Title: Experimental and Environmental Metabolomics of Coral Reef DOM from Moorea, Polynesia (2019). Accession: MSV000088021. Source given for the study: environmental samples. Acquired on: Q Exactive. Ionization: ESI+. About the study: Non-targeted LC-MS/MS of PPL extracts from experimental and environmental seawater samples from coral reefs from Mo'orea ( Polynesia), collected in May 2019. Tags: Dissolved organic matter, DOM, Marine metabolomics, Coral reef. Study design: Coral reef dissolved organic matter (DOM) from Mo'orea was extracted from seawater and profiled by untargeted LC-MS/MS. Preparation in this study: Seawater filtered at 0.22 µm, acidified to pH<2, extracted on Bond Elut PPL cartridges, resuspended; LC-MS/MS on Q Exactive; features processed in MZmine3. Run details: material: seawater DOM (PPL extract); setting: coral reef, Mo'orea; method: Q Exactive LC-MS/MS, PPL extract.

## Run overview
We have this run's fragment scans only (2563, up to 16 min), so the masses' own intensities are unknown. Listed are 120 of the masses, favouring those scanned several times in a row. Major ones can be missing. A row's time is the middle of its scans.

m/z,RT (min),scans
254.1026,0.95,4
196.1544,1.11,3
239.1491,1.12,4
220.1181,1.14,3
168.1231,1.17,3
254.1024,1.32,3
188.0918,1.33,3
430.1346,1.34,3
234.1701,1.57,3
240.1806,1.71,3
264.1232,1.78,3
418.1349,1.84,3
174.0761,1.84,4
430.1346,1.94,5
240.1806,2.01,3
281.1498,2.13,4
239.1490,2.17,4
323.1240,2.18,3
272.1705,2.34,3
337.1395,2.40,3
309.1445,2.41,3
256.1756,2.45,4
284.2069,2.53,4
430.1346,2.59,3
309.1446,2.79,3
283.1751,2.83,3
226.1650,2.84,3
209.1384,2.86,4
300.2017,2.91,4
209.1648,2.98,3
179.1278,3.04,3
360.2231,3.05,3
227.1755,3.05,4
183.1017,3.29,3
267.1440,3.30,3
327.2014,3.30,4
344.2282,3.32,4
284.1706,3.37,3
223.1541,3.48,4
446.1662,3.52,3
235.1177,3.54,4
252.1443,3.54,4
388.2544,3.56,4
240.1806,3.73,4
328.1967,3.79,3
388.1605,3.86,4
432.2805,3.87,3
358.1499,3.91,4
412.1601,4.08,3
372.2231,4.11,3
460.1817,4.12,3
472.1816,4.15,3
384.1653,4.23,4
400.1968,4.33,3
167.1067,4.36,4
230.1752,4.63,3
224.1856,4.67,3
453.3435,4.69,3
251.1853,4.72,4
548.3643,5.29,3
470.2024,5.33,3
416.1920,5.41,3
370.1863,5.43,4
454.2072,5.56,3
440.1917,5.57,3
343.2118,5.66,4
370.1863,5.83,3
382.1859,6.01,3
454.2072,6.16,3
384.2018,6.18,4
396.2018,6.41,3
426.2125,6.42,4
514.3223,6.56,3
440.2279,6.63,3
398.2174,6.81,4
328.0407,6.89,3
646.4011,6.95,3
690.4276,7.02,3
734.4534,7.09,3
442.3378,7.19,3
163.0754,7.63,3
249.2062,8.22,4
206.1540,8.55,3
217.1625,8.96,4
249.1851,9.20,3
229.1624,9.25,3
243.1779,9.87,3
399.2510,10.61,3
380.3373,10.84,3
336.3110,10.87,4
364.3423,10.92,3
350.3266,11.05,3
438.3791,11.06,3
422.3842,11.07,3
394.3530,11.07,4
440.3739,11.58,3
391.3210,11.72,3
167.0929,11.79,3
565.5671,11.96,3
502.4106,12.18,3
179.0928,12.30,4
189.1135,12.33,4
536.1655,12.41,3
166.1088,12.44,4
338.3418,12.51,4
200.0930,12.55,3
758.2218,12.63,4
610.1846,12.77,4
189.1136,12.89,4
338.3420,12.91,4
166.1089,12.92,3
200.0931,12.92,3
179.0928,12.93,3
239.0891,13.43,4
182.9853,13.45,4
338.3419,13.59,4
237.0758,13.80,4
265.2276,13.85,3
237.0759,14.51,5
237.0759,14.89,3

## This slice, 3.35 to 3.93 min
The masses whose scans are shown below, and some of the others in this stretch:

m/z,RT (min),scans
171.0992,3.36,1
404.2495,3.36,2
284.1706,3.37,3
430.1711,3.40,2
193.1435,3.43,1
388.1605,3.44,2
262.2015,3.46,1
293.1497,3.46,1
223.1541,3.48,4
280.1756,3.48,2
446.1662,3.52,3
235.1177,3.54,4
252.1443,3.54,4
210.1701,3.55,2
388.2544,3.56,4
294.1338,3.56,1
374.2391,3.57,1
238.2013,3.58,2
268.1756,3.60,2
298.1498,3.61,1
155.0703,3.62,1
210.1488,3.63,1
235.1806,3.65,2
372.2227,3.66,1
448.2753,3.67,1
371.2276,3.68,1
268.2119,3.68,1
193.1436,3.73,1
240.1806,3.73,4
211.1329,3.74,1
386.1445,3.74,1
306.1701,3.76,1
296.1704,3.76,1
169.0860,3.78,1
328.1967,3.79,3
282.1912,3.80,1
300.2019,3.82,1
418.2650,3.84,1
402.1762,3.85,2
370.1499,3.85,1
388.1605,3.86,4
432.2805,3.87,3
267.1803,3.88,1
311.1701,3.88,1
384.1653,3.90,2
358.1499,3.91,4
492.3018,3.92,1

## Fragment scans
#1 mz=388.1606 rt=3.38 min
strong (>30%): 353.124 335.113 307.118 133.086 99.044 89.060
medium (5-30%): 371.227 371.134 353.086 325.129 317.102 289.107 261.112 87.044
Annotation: Likely formula C17H22O9 ([M+NH4]+, ion C17H26NO9+).
Fragment ions:
  m/z 87.044 C4H7O2+
  m/z 89.060 C4H9O2+
  m/z 99.044 C5H7O2+
  m/z 133.086 C6H13O3+
  m/z 261.112 C15H17O4+
  m/z 289.107 C16H17O5+
  m/z 307.118 C16H19O6+
  m/z 317.102 C17H17O6+
  m/z 325.129 C16H21O7+ loss of CH5NO2
  m/z 335.113 C17H19O7+ loss of 2 H2O + NH3
  m/z 353.124 C17H21O8+ loss of H2O + NH3
  m/z 371.134 C17H23O9+ loss of NH3

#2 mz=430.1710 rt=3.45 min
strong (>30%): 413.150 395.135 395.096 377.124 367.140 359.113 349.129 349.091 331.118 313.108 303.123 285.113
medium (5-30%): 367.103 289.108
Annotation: Likely formula C19H24O10 ([M+NH4]+, ion C19H28NO10+).
Fragment ions:
  m/z 285.113 C17H17O4+
  m/z 289.108 C16H17O5+
  m/z 303.123 C17H19O5+
  m/z 313.108 C18H17O5+
  m/z 331.118 C18H19O6+
  m/z 349.091 C17H17O8+
  m/z 349.129 C18H21O7+
  m/z 359.113 C19H19O7+
  m/z 367.103 C17H19O9+
  m/z 367.140 C18H23O8+ loss of CH5NO2
  m/z 377.124 C19H21O8+ loss of 2 H2O + NH3
  m/z 395.135 C19H23O9+ loss of H2O + NH3

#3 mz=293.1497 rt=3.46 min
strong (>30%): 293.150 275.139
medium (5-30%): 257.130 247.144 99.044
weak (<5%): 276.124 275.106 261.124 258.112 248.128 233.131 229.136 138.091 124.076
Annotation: Composition C15H21N2O4+; not identified further.
Fragment ions:
  m/z 99.044 C5H7O2+
  m/z 247.144 C14H19N2O2+ loss of CH2O2
  m/z 248.128 C14H18NO3+ loss of CH3NO
  m/z 275.139 C15H19N2O3+ loss of H2O
  m/z 276.124 C15H18NO4+ loss of NH3
  m/z 293.150 C15H21N2O4+ precursor

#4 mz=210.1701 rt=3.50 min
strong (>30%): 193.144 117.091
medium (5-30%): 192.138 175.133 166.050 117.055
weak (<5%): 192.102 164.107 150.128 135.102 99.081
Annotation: Likely formula C9H20O4 ([M+NH4]+, ion C9H24NO4+). Class: Organooxygen compounds.
Possible structures for C9H20O4 [M+NH4]+ (probability):
  0.12 1-[2-(2-hydroxypropoxy)propoxy]propan-2-ol, CC(O)COCC(C)OCC(C)O
  0.08 3-[3-(3-hydroxypropoxy)propoxy]propan-1-ol, OCCCOCCCOCCCO
  0.80 other
Fragment ions:
  m/z 99.081 C6H11O+
  m/z 117.091 C6H13O2+
  m/z 175.133 C9H19O3+ loss of H2O + NH3
  m/z 193.144 C9H21O4+ loss of NH3

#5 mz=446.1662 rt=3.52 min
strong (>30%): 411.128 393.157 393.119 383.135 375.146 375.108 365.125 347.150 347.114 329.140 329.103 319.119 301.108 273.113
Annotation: Likely formula C19H24O11 ([M+NH4]+, ion C19H28NO11+).
Fragment ions:
  m/z 329.103 C18H17O6+
  m/z 347.114 C18H19O7+
  m/z 375.108 C19H19O8+
  m/z 383.135 C18H23O9+ loss of CH5NO2
  m/z 393.119 C19H21O9+ loss of 2 H2O + NH3
  m/z 411.128 C19H23O10+ loss of H2O + NH3

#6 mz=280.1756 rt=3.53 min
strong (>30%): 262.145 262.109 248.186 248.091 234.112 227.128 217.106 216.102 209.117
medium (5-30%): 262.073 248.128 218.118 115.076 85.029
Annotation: Composition C12H26NO6+; not identified further. A better scan would help confirm this.

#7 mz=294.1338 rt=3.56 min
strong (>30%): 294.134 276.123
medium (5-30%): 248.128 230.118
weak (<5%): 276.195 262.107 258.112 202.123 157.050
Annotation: Likely formula C15H19NO5 ([M+H]+, ion C15H20NO5+).
Fragment ions:
  m/z 230.118 C14H16NO2+ loss of CH2O2 + H2O
  m/z 248.128 C14H18NO3+ loss of CH2O2
  m/z 276.123 C15H18NO4+ loss of H2O
  m/z 294.134 C15H20NO5+ precursor

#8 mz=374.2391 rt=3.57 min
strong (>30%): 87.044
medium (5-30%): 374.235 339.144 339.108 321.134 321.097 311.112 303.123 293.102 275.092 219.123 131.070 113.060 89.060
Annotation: Likely formula C15H32O9 ([M+NH4]+, ion C15H36NO9+). Class: Organooxygen compounds. A better scan would help confirm this.
Possible structures for C15H32O9 [M+NH4]+ (probability):
  0.13 OCCOCCOCCOCCOCCOCCOCC(O)CO
  0.87 other
Fragment ions:
  m/z 87.044 C4H7O2+
  m/z 89.060 C4H9O2+
  m/z 113.060 C6H9O2+
  m/z 131.070 C6H11O3+
  m/z 374.235 C15H36NO9+ precursor

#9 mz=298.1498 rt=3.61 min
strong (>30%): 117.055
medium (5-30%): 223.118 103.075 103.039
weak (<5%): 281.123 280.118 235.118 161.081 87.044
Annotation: Tentatively COC(=O)COCCOCCOCCOCC(=O)O (C11H20O8, [M+NH4]+). Class: Carboxylic acids and derivatives.
Possible structures for C11H20O8 [M+NH4]+ (probability):
  0.57 COC(=O)COCCOCCOCCOCC(=O)O
  0.43 other
Fragment ions:
  m/z 87.044 C4H7O2+
  m/z 103.039 C4H7O3+
  m/z 103.075 C5H11O2+
  m/z 117.055 C5H9O3+
  m/z 161.081 C7H13O4+
  m/z 223.118 C9H19O6+ loss of C2H5NO2

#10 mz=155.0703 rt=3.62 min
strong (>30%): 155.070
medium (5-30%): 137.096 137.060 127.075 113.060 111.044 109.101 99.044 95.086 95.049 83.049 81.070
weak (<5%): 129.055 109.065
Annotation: Composition C8H11O3+; not identified further. Possibly formed in the source.
Fragment ions:
  m/z 81.070 C6H9+ loss of C2H2O3
  m/z 83.049 C5H7O+ loss of C3H4O2
  m/z 95.049 C6H7O+ loss of C2H4O2
  m/z 99.044 C5H7O2+ loss of C3H4O
  m/z 109.065 C7H9O+ loss of CH2O2
  m/z 111.044 C6H7O2+ loss of C2H4O
  m/z 113.060 C6H9O2+ loss of C2H2O
  m/z 127.075 C7H11O2+ loss of CO
  m/z 129.055 C6H9O3+ loss of C2H2
  m/z 137.060 C8H9O2+ loss of H2O
  m/z 155.070 C8H11O3+ precursor

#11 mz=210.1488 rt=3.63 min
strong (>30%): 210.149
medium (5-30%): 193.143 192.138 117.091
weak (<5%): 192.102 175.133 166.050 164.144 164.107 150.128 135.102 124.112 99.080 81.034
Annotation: Composition C12H20NO2+; not identified further.
Fragment ions:
  m/z 81.034 C5H5O+
  m/z 99.080 C6H11O+
  m/z 117.091 C6H13O2+ loss of C6H7N
  m/z 124.112 C8H14N+ loss of C4H6O2
  m/z 150.128 C10H16N+ loss of C2H4O2
  m/z 164.107 C10H14NO+ loss of C2H6O
  m/z 164.144 C11H18N+ loss of CH2O2
  m/z 192.138 C12H18NO+ loss of H2O
  m/z 210.149 C12H20NO2+ precursor

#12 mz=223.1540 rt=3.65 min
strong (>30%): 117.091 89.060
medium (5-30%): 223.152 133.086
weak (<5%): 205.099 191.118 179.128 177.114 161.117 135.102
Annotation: Composition C10H23O5+; not identified further.
Fragment ions:
  m/z 89.060 C4H9O2+
  m/z 117.091 C6H13O2+
  m/z 133.086 C6H13O3+ loss of C4H10O2
  m/z 223.152 C10H23O5+ precursor

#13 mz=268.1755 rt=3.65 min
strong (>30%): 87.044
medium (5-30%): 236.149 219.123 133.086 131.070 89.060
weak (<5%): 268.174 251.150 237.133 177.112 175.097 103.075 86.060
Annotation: Likely formula C11H22O6 ([M+NH4]+, ion C11H26NO6+).
Possible structures for C11H22O6 [M+NH4]+ (probability):
  0.12 methyl 3-[2-[2-(2-methoxyethoxy)ethoxy]ethoxy]propanoate, COCCOCCOCCOCCC(=O)OC
  0.88 other
Fragment ions:
  m/z 87.044 C4H7O2+
  m/z 89.060 C4H9O2+
  m/z 131.070 C6H11O3+
  m/z 133.086 C6H13O3+
  m/z 175.097 C8H15O4+
  m/z 219.123 C10H19O5+
  m/z 236.149 C10H22NO5+ loss of CH4O
  m/z 237.133 C10H21O6+ loss of CH5N
  m/z 268.174 C11H26NO6+ precursor

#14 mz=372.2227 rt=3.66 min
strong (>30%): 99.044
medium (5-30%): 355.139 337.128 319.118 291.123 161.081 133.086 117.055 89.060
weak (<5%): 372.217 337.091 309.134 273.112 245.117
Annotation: Likely formula C15H30O9 ([M+NH4]+, ion C15H34NO9+). Class: Carboxylic acids and derivatives.
Fragment ions:
  m/z 89.060 C4H9O2+
  m/z 99.044 C5H7O2+
  m/z 117.055 C5H9O3+
  m/z 133.086 C6H13O3+
  m/z 161.081 C7H13O4+

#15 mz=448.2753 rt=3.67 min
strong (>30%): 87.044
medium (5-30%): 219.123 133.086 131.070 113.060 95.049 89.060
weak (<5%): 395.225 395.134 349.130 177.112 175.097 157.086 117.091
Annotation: Best ion formula, uncertain: C18H42NO11+.
Fragment ions:
  m/z 87.044 C4H7O2+
  m/z 89.060 C4H9O2+
  m/z 95.049 C6H7O+
  m/z 113.060 C6H9O2+
  m/z 131.070 C6H11O3+
  m/z 133.086 C6H13O3+
  m/z 175.097 C8H15O4+
  m/z 219.123 C10H19O5+

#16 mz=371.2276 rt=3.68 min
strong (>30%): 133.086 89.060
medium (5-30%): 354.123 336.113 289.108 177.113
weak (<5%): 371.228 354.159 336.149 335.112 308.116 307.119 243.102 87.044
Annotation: Tentatively Octaethylene glycol, OCCOCCOCCOCCOCCOCCOCCOCCO (C16H34O9, [M+H]+).
Possible structures for C16H34O9 [M+H]+ (probability):
  0.65 Octaethylene glycol, OCCOCCOCCOCCOCCOCCOCCOCCO
  0.35 other
Fragment ions:
  m/z 87.044 C4H7O2+
  m/z 89.060 C4H9O2+
  m/z 133.086 C6H13O3+
  m/z 177.113 C8H17O4+
  m/z 371.228 C16H35O9+ precursor

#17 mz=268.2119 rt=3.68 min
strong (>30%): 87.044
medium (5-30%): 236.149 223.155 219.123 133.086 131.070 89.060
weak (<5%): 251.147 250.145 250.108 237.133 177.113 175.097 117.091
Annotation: Likely formula C12H26O5 ([M+NH4]+, ion C12H30NO5+).
Fragment ions:
  m/z 87.044 C4H7O2+
  m/z 89.060 C4H9O2+
  m/z 131.070 C6H11O3+
  m/z 133.086 C6H13O3+
  m/z 223.155 C10H23O5+ loss of C2H7N

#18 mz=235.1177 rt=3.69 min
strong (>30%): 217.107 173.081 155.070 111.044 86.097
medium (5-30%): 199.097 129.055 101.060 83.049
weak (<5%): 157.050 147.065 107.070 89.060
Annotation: Losses from the precursor: H2O to 217.107. By mass alone: 173.081 C8H13O4+, 129.055 C6H9O3+, 101.060 C5H9O2+, 86.097 C5H12N+, 83.049 C5H7O+. Possible markers: 86.097 (leucine or isoleucine immonium). No confident formula. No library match.

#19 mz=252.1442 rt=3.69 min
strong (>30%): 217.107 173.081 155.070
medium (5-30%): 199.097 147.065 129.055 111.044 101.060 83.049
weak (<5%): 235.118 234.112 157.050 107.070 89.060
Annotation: Tentatively 6-[2-(2-hydroxyethoxy)ethoxy]-6-oxohexanoic acid, O=C(O)CCCCC(=O)OCCOCCO (C10H18O6, [M+NH4]+).
Possible structures for C10H18O6 [M+NH4]+ (probability):
  0.64 6-[2-(2-hydroxyethoxy)ethoxy]-6-oxohexanoic acid, O=C(O)CCCCC(=O)OCCOCCO
  0.15 bis(2-hydroxyethyl) hexanedioate, O=C(CCCCC(=O)OCCO)OCCO
  0.21 other
Fragment ions:
  m/z 83.049 C5H7O+
  m/z 89.060 C4H9O2+
  m/z 101.060 C5H9O2+
  m/z 107.070 C4H11O3+
  m/z 111.044 C6H7O2+
  m/z 129.055 C6H9O3+
  m/z 147.065 C6H11O4+
  m/z 155.070 C8H11O3+
  m/z 157.050 C7H9O4+
  m/z 173.081 C8H13O4+
  m/z 199.097 C10H15O4+ loss of 2 H2O + NH3
  m/z 217.107 C10H17O5+ loss of H2O + NH3

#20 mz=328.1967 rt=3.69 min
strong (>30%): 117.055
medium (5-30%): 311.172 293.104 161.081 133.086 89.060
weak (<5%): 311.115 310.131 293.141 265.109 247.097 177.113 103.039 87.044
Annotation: Tentatively COC(=O)COCCOCCOCCOCCOCCO or a related isomer (C13H26O8, [M+NH4]+).
Possible structures for C13H26O8 [M+NH4]+ (probability):
  0.24 COC(=O)COCCOCCOCCOCCOCCO
  0.76 other
Fragment ions:
  m/z 89.060 C4H9O2+
  m/z 117.055 C5H9O3+
  m/z 133.086 C6H13O3+
  m/z 161.081 C7H13O4+
  m/z 177.113 C8H17O4+

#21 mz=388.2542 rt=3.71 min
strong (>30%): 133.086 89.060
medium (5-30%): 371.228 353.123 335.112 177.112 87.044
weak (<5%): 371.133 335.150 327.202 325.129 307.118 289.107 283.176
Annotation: Likely Octaethylene glycol, OCCOCCOCCOCCOCCOCCOCCOCCO (C16H34O9, [M+NH4]+). Class: Organooxygen compounds.
Possible structures for C16H34O9 [M+NH4]+ (probability):
  0.88 Octaethylene glycol, OCCOCCOCCOCCOCCOCCOCCOCCO
  0.12 other
Fragment ions:
  m/z 87.044 C4H7O2+
  m/z 89.060 C4H9O2+ (*CCOCCO)
  m/z 133.086 C6H13O3+ (*CCOCCOCCO)
  m/z 177.112 C8H17O4+ (*CCOCCOCCOCCO)
  m/z 371.228 C16H35O9+ loss of NH3

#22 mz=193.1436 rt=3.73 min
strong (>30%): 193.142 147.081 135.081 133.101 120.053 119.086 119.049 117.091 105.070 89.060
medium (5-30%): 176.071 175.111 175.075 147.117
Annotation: By mass alone: 117.091 C6H13O2+, 89.060 C4H9O2+. Possible markers: 89.060 (polyethylene glycol unit). No confident formula. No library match.

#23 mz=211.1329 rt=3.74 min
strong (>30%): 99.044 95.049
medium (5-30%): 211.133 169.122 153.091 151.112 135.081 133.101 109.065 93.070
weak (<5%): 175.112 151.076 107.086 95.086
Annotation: Composition C12H19O3+; not identified further.
Fragment ions:
  m/z 93.070 C7H9+
  m/z 95.049 C6H7O+
  m/z 95.086 C7H11+
  m/z 99.044 C5H7O2+
  m/z 107.086 C8H11+
  m/z 109.065 C7H9O+
  m/z 133.101 C10H13+ loss of C2H6O3
  m/z 135.081 C9H11O+ loss of C3H8O2
  m/z 151.076 C9H11O2+ loss of C3H8O
  m/z 151.112 C10H15O+ loss of C2H4O2
  m/z 153.091 C9H13O2+ loss of C3H6O
  m/z 169.122 C10H17O2+ loss of C2H2O
  m/z 175.112 C12H15O+ loss of 2 H2O
  m/z 211.133 C12H19O3+ precursor

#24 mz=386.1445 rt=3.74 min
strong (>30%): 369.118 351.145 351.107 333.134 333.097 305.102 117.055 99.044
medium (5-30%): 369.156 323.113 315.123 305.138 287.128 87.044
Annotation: Likely formula C17H20O9 ([M+NH4]+, ion C17H24NO9+).
Fragment ions:
  m/z 87.044 C4H7O2+
  m/z 99.044 C5H7O2+
  m/z 117.055 C5H9O3+
  m/z 305.102 C16H17O6+
  m/z 323.113 C16H19O7+ loss of CH5NO2
  m/z 333.097 C17H17O7+ loss of 2 H2O + NH3
  m/z 351.107 C17H19O8+ loss of H2O + NH3
  m/z 369.118 C17H21O9+ loss of NH3

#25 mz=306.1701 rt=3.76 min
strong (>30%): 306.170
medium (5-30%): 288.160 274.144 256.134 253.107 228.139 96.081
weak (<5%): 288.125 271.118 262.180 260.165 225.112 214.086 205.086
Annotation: Likely formula C17H23NO4 ([M+H]+, ion C17H24NO4+).
Fragment ions:
  m/z 96.081 C6H10N+
  m/z 205.086 C12H13O3+
  m/z 225.112 C12H17O4+ loss of C5H7N
  m/z 228.139 C15H18NO+ loss of C2H6O3
  m/z 256.134 C16H18NO2+
  m/z 260.165 C16H22NO2+ loss of CH2O2
  m/z 262.180 C16H24NO2+ loss of CO2
  m/z 274.144 C16H20NO3+ loss of CH4O
  m/z 288.160 C17H22NO3+ loss of H2O
  m/z 306.170 C17H24NO4+ precursor

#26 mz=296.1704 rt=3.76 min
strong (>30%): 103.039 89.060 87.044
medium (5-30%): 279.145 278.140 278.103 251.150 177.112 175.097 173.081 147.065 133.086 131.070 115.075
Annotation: Tentatively 1,4,7,10,13,16-hexaoxacyclooctadecan-2-one, O=C1COCCOCCOCCOCCOCCO1 (C12H22O7, [M+NH4]+).
Possible structures for C12H22O7 [M+NH4]+ (probability):
  0.64 1,4,7,10,13,16-hexaoxacyclooctadecan-2-one, O=C1COCCOCCOCCOCCOCCO1
  0.36 other
Fragment ions:
  m/z 87.044 C4H7O2+
  m/z 89.060 C4H9O2+
  m/z 103.039 C4H7O3+
  m/z 115.075 C6H11O2+
  m/z 131.070 C6H11O3+
  m/z 133.086 C6H13O3+
  m/z 147.065 C6H11O4+
  m/z 175.097 C8H15O4+
  m/z 177.112 C8H17O4+
  m/z 251.150 C11H23O6+ loss of CH3NO

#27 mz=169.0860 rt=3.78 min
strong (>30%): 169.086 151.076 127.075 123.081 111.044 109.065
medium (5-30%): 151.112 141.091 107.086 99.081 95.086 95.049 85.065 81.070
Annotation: Composition C9H13O3+; not identified further.
Possible structures for C9H12O3 [M+H]+ (probability):
  0.18 3-methyl-2-(3-oxobutyl)-2H-furan-5-one, CC(=O)CCC1OC(=O)C=C1C
  0.04 Epoxyoxophorone, CC1(C)CC(=O)C2OC2(C)C1=O
  0.03 2-(3-oxobutyl)cyclopentane-1,3-dione, CC(=O)CCC1C(=O)CCC1=O
  0.03 CC(=O)CCC1=C(C)COC1=O (in silico)
  0.72 other
Fragment ions:
  m/z 81.070 C6H9+ loss of C3H4O3
  m/z 85.065 C5H9O+ loss of C4H4O2
  m/z 95.049 C6H7O+ loss of C3H6O2
  m/z 95.086 C7H11+ loss of C2H2O3
  m/z 99.081 C6H11O+ loss of C3H2O2
  m/z 107.086 C8H11+ loss of CH2O3
  m/z 109.065 C7H9O+ loss of C2H4O2
  m/z 111.044 C6H7O2+ loss of C3H6O
  m/z 123.081 C8H11O+ loss of CH2O2
  m/z 127.075 C7H11O2+ loss of C2H2O
  m/z 141.091 C8H13O2+ loss of CO
  m/z 151.076 C9H11O2+ loss of H2O
  m/z 169.086 C9H13O3+ precursor

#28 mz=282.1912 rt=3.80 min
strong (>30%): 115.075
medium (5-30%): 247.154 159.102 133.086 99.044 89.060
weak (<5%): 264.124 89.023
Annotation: Likely formula C12H24O6 ([M+NH4]+, ion C12H28NO6+).
Possible structures for C12H24O6 [M+NH4]+ (probability):
  0.26 2-[2-[2-(2-hydroxyethoxy)ethoxy]ethoxy]ethyl butanoate, CCCC(=O)OCCOCCOCCOCCO
  0.13 CC(=O)CCOCCOCCOCCOCCO
  0.13 CC(C)C(=O)OCCOCCOCCOCCO
  0.48 other
Fragment ions:
  m/z 89.060 C4H9O2+
  m/z 99.044 C5H7O2+
  m/z 115.075 C6H11O2+
  m/z 133.086 C6H13O3+
  m/z 247.154 C12H23O5+ loss of H2O + NH3

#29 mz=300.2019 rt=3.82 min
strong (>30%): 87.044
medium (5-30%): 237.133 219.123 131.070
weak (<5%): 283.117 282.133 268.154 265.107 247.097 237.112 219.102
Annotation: Tentatively Hexaethylene glycol, OCCOCCOCCOCCOCCOCCO (C12H26O7, [M+NH4]+).
Possible structures for C12H26O7 [M+NH4]+ (probability):
  0.60 Hexaethylene glycol, OCCOCCOCCOCCOCCOCCO
  0.40 other
Fragment ions:
  m/z 87.044 C4H7O2+
  m/z 131.070 C6H11O3+
  m/z 219.123 C10H19O5+
  m/z 237.133 C10H21O6+

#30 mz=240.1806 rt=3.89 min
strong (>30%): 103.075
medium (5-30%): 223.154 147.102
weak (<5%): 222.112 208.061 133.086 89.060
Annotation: [M+NH4]+ of C10H22O5: Tetraglyme, COCCOCCOCCOCCOC. Class: Organooxygen compounds.
Possible structures for C10H22O5 [M+NH4]+ (probability):
  0.97 Tetraglyme, COCCOCCOCCOCCOC
  0.03 other
Fragment ions:
  m/z 103.075 C5H11O2+ (*CCOCCOC)
  m/z 147.102 C7H15O3+ (*CCOCCOCCOC)
  m/z 223.154 C10H23O5+ loss of NH3

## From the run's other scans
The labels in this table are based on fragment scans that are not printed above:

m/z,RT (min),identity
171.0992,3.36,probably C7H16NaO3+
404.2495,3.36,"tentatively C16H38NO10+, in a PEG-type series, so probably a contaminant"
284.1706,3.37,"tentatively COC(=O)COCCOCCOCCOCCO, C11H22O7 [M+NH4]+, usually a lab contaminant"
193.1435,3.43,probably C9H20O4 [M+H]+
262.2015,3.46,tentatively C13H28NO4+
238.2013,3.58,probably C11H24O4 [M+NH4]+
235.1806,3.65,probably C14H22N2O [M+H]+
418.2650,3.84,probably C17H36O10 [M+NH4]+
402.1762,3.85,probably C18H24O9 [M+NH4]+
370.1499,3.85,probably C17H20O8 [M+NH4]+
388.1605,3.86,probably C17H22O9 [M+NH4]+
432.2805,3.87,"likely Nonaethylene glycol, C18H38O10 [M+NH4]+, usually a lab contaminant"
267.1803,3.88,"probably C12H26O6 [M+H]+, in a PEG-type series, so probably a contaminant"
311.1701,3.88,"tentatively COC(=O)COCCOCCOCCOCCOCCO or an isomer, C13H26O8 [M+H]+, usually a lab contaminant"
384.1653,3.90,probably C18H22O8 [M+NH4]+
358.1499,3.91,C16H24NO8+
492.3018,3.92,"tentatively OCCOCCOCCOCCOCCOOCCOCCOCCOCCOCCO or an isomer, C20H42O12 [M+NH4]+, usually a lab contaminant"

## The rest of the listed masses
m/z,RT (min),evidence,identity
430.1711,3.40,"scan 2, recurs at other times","probably C19H24O10 [M+NH4]+ (perhaps background, or a peak's tail)"
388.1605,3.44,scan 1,probably C17H22O9 [M+NH4]+
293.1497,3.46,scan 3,C15H21N2O4+
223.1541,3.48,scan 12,"C10H23O5+, in a PEG-type series, so probably a contaminant"
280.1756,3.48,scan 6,probably C12H26NO6+
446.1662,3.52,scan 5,probably C19H24O11 [M+NH4]+
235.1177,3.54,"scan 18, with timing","probably [M+H]+ of the molecule that gives 252.1443 (C10H18O6), usually a lab contaminant"
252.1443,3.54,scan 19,"tentatively 6-[2-(2-hydroxyethoxy)ethoxy]-6-oxohexanoic acid, C10H18O6 [M+NH4]+, usually a lab contaminant"
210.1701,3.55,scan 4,probably C9H20O4 [M+NH4]+
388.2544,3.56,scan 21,"likely Octaethylene glycol, C16H34O9 [M+NH4]+, usually a lab contaminant"
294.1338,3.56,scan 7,probably C15H19NO5 [M+H]+
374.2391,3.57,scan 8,probably C15H32O9 [M+NH4]+
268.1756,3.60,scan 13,probably C11H22O6 [M+NH4]+
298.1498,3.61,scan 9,"tentatively COC(=O)COCCOCCOCCOCC(=O)O, C11H20O8 [M+NH4]+, usually a lab contaminant"
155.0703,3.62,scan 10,C8H11O3+
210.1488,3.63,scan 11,C12H20NO2+
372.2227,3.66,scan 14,"probably C15H30O9 [M+NH4]+, in a PEG-type series, so probably a contaminant"
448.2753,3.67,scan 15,"tentatively C18H42NO11+, in a PEG-type series, so probably a contaminant"
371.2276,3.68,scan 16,"tentatively Octaethylene glycol, C16H34O9 [M+H]+, usually a lab contaminant"
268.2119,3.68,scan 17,probably C12H26O5 [M+NH4]+
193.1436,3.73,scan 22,no label
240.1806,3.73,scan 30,"Tetraglyme, C10H22O5 [M+NH4]+, usually a lab contaminant"
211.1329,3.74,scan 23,C12H19O3+
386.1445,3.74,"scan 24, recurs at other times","probably C17H20O9 [M+NH4]+ (perhaps background, or a peak's tail)"
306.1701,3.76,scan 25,probably C17H23NO4 [M+H]+
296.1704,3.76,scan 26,"tentatively 1,4,7,10,13,16-hexaoxacyclooctadecan-2-one, C12H22O7 [M+NH4]+, usually a lab contaminant"
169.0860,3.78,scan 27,C9H13O3+
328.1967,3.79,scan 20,"tentatively COC(=O)COCCOCCOCCOCCOCCO or an isomer, C13H26O8 [M+NH4]+, usually a lab contaminant"
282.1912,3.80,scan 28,"probably C12H24O6 [M+NH4]+, in a PEG-type series, so probably a contaminant"
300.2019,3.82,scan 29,"tentatively Hexaethylene glycol, C12H26O7 [M+NH4]+, usually a lab contaminant"

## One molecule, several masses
- At 3.54 min, 2 masses probably come from one molecule, tentatively 6-[2-(2-hydroxyethoxy)ethoxy]-6-oxohexanoic acid (C10H18O6), usually a lab contaminant: 252.1443 [M+NH4]+ and 235.1177 [M+H]+.